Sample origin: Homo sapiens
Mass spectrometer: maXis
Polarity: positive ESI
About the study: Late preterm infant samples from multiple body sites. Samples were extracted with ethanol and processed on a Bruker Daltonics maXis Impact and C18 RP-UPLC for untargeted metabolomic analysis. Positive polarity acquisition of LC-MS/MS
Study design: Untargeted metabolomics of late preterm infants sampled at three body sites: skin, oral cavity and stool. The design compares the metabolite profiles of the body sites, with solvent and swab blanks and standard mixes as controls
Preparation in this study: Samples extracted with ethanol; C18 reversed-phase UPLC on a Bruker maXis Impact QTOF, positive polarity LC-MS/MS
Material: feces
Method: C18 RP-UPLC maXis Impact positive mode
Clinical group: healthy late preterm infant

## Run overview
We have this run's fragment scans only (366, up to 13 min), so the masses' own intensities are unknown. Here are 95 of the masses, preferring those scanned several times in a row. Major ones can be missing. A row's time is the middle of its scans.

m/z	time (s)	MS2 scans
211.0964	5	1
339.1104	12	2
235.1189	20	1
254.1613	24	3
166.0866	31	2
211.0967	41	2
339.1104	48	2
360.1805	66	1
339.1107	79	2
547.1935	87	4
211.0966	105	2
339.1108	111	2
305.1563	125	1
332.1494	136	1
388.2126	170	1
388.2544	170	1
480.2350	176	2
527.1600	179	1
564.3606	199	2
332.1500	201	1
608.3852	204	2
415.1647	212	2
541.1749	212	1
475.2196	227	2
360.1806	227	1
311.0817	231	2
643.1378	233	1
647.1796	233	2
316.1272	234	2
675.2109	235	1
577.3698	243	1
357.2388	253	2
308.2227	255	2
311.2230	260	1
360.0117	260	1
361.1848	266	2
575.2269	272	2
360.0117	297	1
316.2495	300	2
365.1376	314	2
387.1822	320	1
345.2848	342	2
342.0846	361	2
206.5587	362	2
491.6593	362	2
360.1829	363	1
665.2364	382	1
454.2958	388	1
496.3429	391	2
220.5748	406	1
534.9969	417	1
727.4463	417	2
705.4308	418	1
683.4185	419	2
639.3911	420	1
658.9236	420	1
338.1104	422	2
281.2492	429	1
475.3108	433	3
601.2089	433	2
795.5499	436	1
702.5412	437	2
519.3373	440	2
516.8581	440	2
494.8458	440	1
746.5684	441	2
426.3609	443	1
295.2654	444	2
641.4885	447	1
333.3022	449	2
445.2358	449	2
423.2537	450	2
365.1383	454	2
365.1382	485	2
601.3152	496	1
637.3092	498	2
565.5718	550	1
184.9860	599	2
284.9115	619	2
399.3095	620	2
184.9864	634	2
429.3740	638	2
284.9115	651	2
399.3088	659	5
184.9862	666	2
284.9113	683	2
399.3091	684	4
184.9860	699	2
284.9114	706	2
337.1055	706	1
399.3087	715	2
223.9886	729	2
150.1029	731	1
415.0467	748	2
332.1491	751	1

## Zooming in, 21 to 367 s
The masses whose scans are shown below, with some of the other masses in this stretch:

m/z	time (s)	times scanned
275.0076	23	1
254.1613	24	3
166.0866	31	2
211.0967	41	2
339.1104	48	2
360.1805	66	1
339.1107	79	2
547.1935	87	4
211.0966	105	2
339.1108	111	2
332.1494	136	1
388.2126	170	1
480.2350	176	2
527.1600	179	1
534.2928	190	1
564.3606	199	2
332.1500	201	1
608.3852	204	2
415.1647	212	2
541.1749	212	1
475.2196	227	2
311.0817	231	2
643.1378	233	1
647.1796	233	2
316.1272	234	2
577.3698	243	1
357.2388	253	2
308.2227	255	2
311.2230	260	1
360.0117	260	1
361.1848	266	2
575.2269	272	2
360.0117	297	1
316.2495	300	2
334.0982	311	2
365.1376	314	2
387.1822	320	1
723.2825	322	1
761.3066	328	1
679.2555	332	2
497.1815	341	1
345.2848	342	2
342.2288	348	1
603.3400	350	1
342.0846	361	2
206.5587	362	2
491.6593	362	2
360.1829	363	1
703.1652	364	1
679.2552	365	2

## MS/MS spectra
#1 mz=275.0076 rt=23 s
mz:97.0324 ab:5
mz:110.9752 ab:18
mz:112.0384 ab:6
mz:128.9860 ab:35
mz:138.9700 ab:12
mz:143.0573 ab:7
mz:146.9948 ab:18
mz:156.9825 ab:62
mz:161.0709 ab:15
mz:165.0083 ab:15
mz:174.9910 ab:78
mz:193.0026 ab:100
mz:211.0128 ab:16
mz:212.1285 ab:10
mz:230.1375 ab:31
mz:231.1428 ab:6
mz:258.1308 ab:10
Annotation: Likely metal adduct ion.

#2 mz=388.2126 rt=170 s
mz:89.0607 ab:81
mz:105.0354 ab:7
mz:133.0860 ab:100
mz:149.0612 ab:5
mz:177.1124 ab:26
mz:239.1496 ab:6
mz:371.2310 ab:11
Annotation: Best ion formula, uncertain: C22H30NO5+.
Peaks: m/z 105.0354 C7H5O+ | m/z 149.0612 C9H9O2+

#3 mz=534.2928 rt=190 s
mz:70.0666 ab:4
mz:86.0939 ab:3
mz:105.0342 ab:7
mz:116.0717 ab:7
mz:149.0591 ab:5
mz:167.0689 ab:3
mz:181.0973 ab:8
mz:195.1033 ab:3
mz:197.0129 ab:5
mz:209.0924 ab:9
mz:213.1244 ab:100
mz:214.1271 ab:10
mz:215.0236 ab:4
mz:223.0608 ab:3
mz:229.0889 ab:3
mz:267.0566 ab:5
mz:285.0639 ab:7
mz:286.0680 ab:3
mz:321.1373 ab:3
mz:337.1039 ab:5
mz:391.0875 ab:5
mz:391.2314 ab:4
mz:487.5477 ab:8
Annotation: C26H40N5O7+; most likely C26H39N5O7 as [M+H]+. No structure assigned. A better scan would help confirm this.
Peaks: m/z 105.0342 C7H5O+ | m/z 116.0717 C5H10NO2+ | m/z 181.0973 C9H13N2O2+ | m/z 209.0924 C10H13N2O3+ | m/z 213.1244 C10H17N2O3+ | m/z 337.1039 C15H17N2O7+ (C11H23N3 lost)

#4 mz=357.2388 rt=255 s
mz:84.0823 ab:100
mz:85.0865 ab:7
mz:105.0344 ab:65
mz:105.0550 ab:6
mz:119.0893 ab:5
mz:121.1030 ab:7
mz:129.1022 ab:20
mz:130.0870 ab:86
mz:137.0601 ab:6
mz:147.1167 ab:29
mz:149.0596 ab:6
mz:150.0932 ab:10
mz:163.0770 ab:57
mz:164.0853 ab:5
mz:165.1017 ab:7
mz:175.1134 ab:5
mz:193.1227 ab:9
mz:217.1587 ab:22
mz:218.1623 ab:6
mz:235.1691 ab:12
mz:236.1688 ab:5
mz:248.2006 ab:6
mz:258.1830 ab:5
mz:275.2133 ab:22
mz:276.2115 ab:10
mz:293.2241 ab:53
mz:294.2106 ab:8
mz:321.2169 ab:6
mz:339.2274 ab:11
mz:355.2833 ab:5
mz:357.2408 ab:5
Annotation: C18H33N2O5+; most likely C18H32N2O5 as [M+H]+. No structure assigned. A better scan would help confirm this.
Peaks: m/z 84.0823 C5H10N+ | m/z 105.0344 C7H5O+ | m/z 105.0550 C4H9O3+ | m/z 121.1030 C9H13+ | m/z 129.1022 C6H13N2O+ | m/z 130.0870 C6H12NO2+ | m/z 137.0601 C8H9O2+ | m/z 147.1167 C11H15+ | m/z 149.0596 C9H9O2+ | m/z 150.0932 C9H12NO+ | m/z 163.0770 C10H11O2+ | m/z 165.1017 C9H13N2O+ (C9H20O4 lost) | m/z 175.1134 C12H15O+ | m/z 193.1227 C12H17O2+ (C6H16N2O3 lost) | m/z 217.1587 C15H21O+ | m/z 248.2006 C16H26NO+ (C2H7NO4 lost) | m/z 275.2133 C17H27N2O+ | m/z 293.2241 C17H29N2O2+ (CH2O2 + H2O lost) | m/z 294.2106 C17H28NO3+ (CH5NO2 lost) | m/z 321.2169 C18H29N2O3+ (2 H2O lost) | m/z 339.2274 C18H31N2O4+ (H2O lost) | m/z 357.2408 C18H33N2O5+ precursor

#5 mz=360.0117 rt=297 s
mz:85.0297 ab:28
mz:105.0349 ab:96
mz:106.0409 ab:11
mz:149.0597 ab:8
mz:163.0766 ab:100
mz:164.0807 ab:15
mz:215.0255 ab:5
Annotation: Small ions: 85.0297 C4H5O2+. Tentative formulas, best first: C15H10N3O4S2+ 0.33; C13H16BrClN3O2+ 0.12.

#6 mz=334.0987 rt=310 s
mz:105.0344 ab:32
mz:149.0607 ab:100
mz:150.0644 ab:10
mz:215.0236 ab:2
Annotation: No confident match or formula.

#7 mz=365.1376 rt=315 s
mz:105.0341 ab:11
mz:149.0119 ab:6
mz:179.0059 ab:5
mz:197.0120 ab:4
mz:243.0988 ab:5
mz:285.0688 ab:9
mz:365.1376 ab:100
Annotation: Best ion formula, uncertain: C20H22NaO5+. A better scan would help confirm this.

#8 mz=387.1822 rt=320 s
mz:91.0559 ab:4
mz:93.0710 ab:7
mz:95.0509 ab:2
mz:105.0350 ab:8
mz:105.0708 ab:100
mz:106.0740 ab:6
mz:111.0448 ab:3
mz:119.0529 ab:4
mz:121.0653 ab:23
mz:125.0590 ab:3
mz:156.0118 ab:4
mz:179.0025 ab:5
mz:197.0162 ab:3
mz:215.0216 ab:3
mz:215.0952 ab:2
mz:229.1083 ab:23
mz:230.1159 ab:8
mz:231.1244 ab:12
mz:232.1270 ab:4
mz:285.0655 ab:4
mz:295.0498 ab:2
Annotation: C22H27O6+; most likely C22H26O6 as [M+H]+. No structure assigned.
Peaks: m/z 93.0710 C7H9+ | m/z 105.0350 C7H5O+ | m/z 105.0708 C8H9+ | m/z 121.0653 C8H9O+ | m/z 229.1083 C11H17O5+ (C11H10O lost) | m/z 231.1244 C11H19O5+ (C11H8O lost)
Ranked candidates for C22H26O6 [M+H]+: Cc1ccc(C2OC3COC(c4ccc(C)cc4)OC3C(C(O)CO)O2)cc1: 51% | Cc1ccc(C2OCC(C3OC(c4ccc(C)cc4)OC3C(O)CO)O2)cc1: 5% | Cc1ccc(C2OCC(C(O)C(O)C3COC(c4ccc(C)cc4)O3)O2)cc1: 4% | not listed: 40%

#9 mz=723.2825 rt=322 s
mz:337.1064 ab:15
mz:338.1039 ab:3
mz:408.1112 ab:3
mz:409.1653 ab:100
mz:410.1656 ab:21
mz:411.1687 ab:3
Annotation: Tentative formulas, best first: C42H43O11+ 0.17.

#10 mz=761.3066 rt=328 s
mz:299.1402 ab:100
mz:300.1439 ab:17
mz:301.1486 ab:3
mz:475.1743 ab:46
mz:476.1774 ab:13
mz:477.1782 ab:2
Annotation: [M+H]+ of C39H44N4O12; a weak lead is Bilirubin glucuronide, C=CC1=C(C)C(=Cc2[nH]c(Cc3[nH]c(C=C4NC(=O)C(C)=C4C=C)c(C)c3CCC(=O)O)c(CCC(=O)OC3OC(C(=O)O)C(O)C(O)C3O)c2C)NC1=O or something close to it.
Peaks: m/z 299.1402 C17H19N2O3+
Ranked candidates for C39H44N4O12 [M+H]+: Bilirubin glucuronide, C=CC1=C(C)C(=Cc2[nH]c(Cc3[nH]c(C=C4NC(=O)C(C)=C4C=C)c(C)c3CCC(=O)O)c(CCC(=O)OC3OC(C(=O)O)C(O)C(O)C3O)c2C)NC1=O: 23% | mono(glucosyluronic acid)bilirubin, C=CC1=C(C)C(=Cc2[nH]c(Cc3[nH]c(C=C4NC(=O)C(C)=C4C=C)c(C)c3CCC(=O)OC3OC(C(=O)O)C(O)C(O)C3O)c(CCC(=O)O)c2C)NC1=O: 21% | C=CC1=C(C)C(=Cc2[nH]c(Cc3[nH]c(C=C4NC(=O)C(C)=C4C=C)c(C)c3CCC(=O)O)c(CCC(=O)OC3C(O)C(O)OC(C(=O)O)C3O)c2C)NC1=O: 3% | C=CC1=C(C)C(=Cc2[nH]c(Cc3[nH]c(C=C4NC(=O)C(C)=C4C=C)c(C)c3CCC(=O)O)c(CCC(=O)OC3C(O)OC(C(=O)O)C(O)C3O)c2C)NC1=O: 3% | not listed: 50%

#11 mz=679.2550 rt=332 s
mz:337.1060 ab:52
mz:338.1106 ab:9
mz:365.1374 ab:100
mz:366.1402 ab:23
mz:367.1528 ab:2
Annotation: Tentative formulas, best first: C40H39O10+ 0.19.

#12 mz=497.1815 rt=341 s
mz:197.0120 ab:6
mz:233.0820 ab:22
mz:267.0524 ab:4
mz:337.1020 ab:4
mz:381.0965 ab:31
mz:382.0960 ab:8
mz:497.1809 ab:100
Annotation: C25H30NaO9+; most likely C25H30O9 as [M+Na]+. No structure assigned. A better scan would help confirm this.
Peaks: m/z 267.0524 C12H11O7+ | m/z 381.0965 C19H18NaO7+ (C6H12O2 lost) | m/z 497.1809 C25H30NaO9+ precursor

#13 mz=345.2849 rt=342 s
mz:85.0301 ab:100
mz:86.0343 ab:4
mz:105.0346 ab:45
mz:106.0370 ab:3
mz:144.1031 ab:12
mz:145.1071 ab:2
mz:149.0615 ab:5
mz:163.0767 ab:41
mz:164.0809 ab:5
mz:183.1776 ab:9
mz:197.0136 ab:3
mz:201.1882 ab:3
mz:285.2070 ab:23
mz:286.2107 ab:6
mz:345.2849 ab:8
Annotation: Best ion formula, uncertain: C19H38NO4+. What was isolated is the M+1 isotope of that ion.

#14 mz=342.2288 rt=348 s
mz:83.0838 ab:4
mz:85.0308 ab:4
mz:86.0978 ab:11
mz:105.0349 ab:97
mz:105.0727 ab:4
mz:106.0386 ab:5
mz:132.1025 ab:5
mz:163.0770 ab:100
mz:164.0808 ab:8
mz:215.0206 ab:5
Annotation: C18H32NO5+; most likely C18H28O5 as [M+NH4]+. No structure assigned. A better scan would help confirm this.
Peaks: m/z 105.0349 C7H5O+ | m/z 163.0770 C10H11O2+
Ranked candidates for C18H28O5 [M+NH4]+: 2-[2-(2-ethoxypropoxy)propoxy]propyl benzoate, CCOC(C)COC(C)COC(C)COC(=O)c1ccccc1: 17% | CC(C)OCC(C)OCCOCC(C)OC(=O)c1ccccc1: 4% | not listed: 79%

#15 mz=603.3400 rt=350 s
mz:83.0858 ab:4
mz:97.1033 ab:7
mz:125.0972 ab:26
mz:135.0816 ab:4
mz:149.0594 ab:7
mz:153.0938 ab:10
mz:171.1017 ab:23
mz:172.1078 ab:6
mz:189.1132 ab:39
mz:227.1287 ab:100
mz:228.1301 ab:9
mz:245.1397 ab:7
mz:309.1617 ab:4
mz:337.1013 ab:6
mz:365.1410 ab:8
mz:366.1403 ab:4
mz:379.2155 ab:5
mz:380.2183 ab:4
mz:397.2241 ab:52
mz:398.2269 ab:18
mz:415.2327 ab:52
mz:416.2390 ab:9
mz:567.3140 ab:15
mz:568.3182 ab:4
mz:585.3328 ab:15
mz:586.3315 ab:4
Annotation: Best ion formula, uncertain: C30H51O12+.
Peaks: m/z 97.1033 C7H13+ | m/z 125.0972 C8H13O+ | m/z 149.0594 C9H9O2+ | m/z 171.1017 C9H15O3+ | m/z 189.1132 C9H17O4+ | m/z 227.1287 C12H19O4+ | m/z 245.1397 C12H21O5+ | m/z 309.1617 C24H21+ | m/z 379.2155 C21H31O6+ | m/z 397.2241 C21H33O7+ | m/z 415.2327 C21H35O8+ (C9H16O4 lost) | m/z 567.3140 C30H47O10+ (2 H2O lost) | m/z 585.3328 C30H49O11+ (H2O lost)

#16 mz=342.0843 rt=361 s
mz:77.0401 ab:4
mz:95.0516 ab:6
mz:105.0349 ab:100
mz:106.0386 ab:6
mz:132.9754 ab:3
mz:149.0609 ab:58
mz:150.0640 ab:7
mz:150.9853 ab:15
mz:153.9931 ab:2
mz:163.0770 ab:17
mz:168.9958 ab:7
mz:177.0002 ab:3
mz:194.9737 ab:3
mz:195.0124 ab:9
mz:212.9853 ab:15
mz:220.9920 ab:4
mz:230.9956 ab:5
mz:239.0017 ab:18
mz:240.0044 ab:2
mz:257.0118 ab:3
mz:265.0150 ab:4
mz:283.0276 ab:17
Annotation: Tentative formulas, best first: C13H17N3O6P+ 0.13.

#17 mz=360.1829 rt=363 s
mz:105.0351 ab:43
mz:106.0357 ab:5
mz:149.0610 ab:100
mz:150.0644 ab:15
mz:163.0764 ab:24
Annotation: Best ion formula, uncertain: C20H26NO5+.
Peaks: m/z 105.0351 C7H5O+ | m/z 149.0610 C9H9O2+ | m/z 163.0764 C10H11O2+ (C10H15NO3 lost)

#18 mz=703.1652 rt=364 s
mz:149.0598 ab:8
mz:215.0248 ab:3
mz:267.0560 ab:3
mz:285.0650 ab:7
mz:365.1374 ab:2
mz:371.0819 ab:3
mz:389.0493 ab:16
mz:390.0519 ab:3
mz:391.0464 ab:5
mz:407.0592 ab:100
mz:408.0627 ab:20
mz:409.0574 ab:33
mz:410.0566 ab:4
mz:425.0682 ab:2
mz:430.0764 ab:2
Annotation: Tentative formulas, best first: C28H35N2O17S+ 0.19.

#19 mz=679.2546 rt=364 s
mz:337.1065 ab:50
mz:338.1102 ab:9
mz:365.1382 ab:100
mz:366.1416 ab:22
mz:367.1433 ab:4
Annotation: Tentative formulas, best first: C40H39O10+ 0.15.

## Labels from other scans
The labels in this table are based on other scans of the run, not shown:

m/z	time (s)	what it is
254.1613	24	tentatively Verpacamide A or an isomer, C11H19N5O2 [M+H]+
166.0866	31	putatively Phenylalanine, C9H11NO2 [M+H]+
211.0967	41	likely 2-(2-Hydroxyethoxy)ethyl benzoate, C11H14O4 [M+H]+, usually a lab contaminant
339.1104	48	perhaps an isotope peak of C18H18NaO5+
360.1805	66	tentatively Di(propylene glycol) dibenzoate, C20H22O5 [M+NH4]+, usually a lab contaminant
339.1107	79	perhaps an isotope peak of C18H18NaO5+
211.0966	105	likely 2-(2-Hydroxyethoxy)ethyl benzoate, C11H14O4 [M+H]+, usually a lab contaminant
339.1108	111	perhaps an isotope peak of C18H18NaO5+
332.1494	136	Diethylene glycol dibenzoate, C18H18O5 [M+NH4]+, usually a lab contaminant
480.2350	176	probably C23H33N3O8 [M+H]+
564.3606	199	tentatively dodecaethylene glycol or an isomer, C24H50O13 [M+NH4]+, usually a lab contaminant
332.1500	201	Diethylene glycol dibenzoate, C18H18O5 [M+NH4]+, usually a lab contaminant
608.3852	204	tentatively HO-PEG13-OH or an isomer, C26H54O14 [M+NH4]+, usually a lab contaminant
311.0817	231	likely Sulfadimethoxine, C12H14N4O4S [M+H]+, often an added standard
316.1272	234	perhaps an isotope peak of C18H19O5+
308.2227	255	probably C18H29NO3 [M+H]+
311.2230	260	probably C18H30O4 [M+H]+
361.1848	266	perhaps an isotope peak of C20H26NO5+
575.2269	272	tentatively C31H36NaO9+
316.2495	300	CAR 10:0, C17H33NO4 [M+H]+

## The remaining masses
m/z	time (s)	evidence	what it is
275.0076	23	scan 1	probably a metal adduct ion
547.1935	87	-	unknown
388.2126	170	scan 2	tentatively C22H30NO5+
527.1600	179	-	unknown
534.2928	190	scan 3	probably C26H39N5O7 [M+H]+
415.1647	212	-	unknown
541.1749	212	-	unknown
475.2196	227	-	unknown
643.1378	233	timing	probably [2M+Na]+ of the molecule that gives 311.0817 (likely Sulfadimethoxine), often an added standard
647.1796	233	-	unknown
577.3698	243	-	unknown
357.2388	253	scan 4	probably C18H32N2O5 [M+H]+
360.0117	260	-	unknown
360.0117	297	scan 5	unknown
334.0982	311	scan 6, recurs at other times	unknown (perhaps background, or a peak's tail)
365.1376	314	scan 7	tentatively C20H22NaO5+
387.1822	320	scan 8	probably C22H26O6 [M+H]+
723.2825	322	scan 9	unknown
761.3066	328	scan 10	tentatively Bilirubin glucuronide or an isomer, C39H44N4O12 [M+H]+
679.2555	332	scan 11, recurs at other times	unknown (perhaps background, or a peak's tail)
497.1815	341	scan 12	probably C25H30O9 [M+Na]+
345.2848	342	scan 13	perhaps an isotope peak of C19H38NO4+
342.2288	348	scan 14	probably C18H28O5 [M+NH4]+
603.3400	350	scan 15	tentatively C30H51O12+
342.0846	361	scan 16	unknown
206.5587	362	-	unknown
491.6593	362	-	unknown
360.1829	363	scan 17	tentatively C20H26NO5+
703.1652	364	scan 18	unknown
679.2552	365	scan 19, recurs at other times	unknown (perhaps background, or a peak's tail)

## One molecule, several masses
- At 231 s, 2 masses probably come from one molecule, likely Sulfadimethoxine (C12H14N4O4S), often an added standard: 311.0817 [M+H]+ and 643.1378 [2M+Na]+.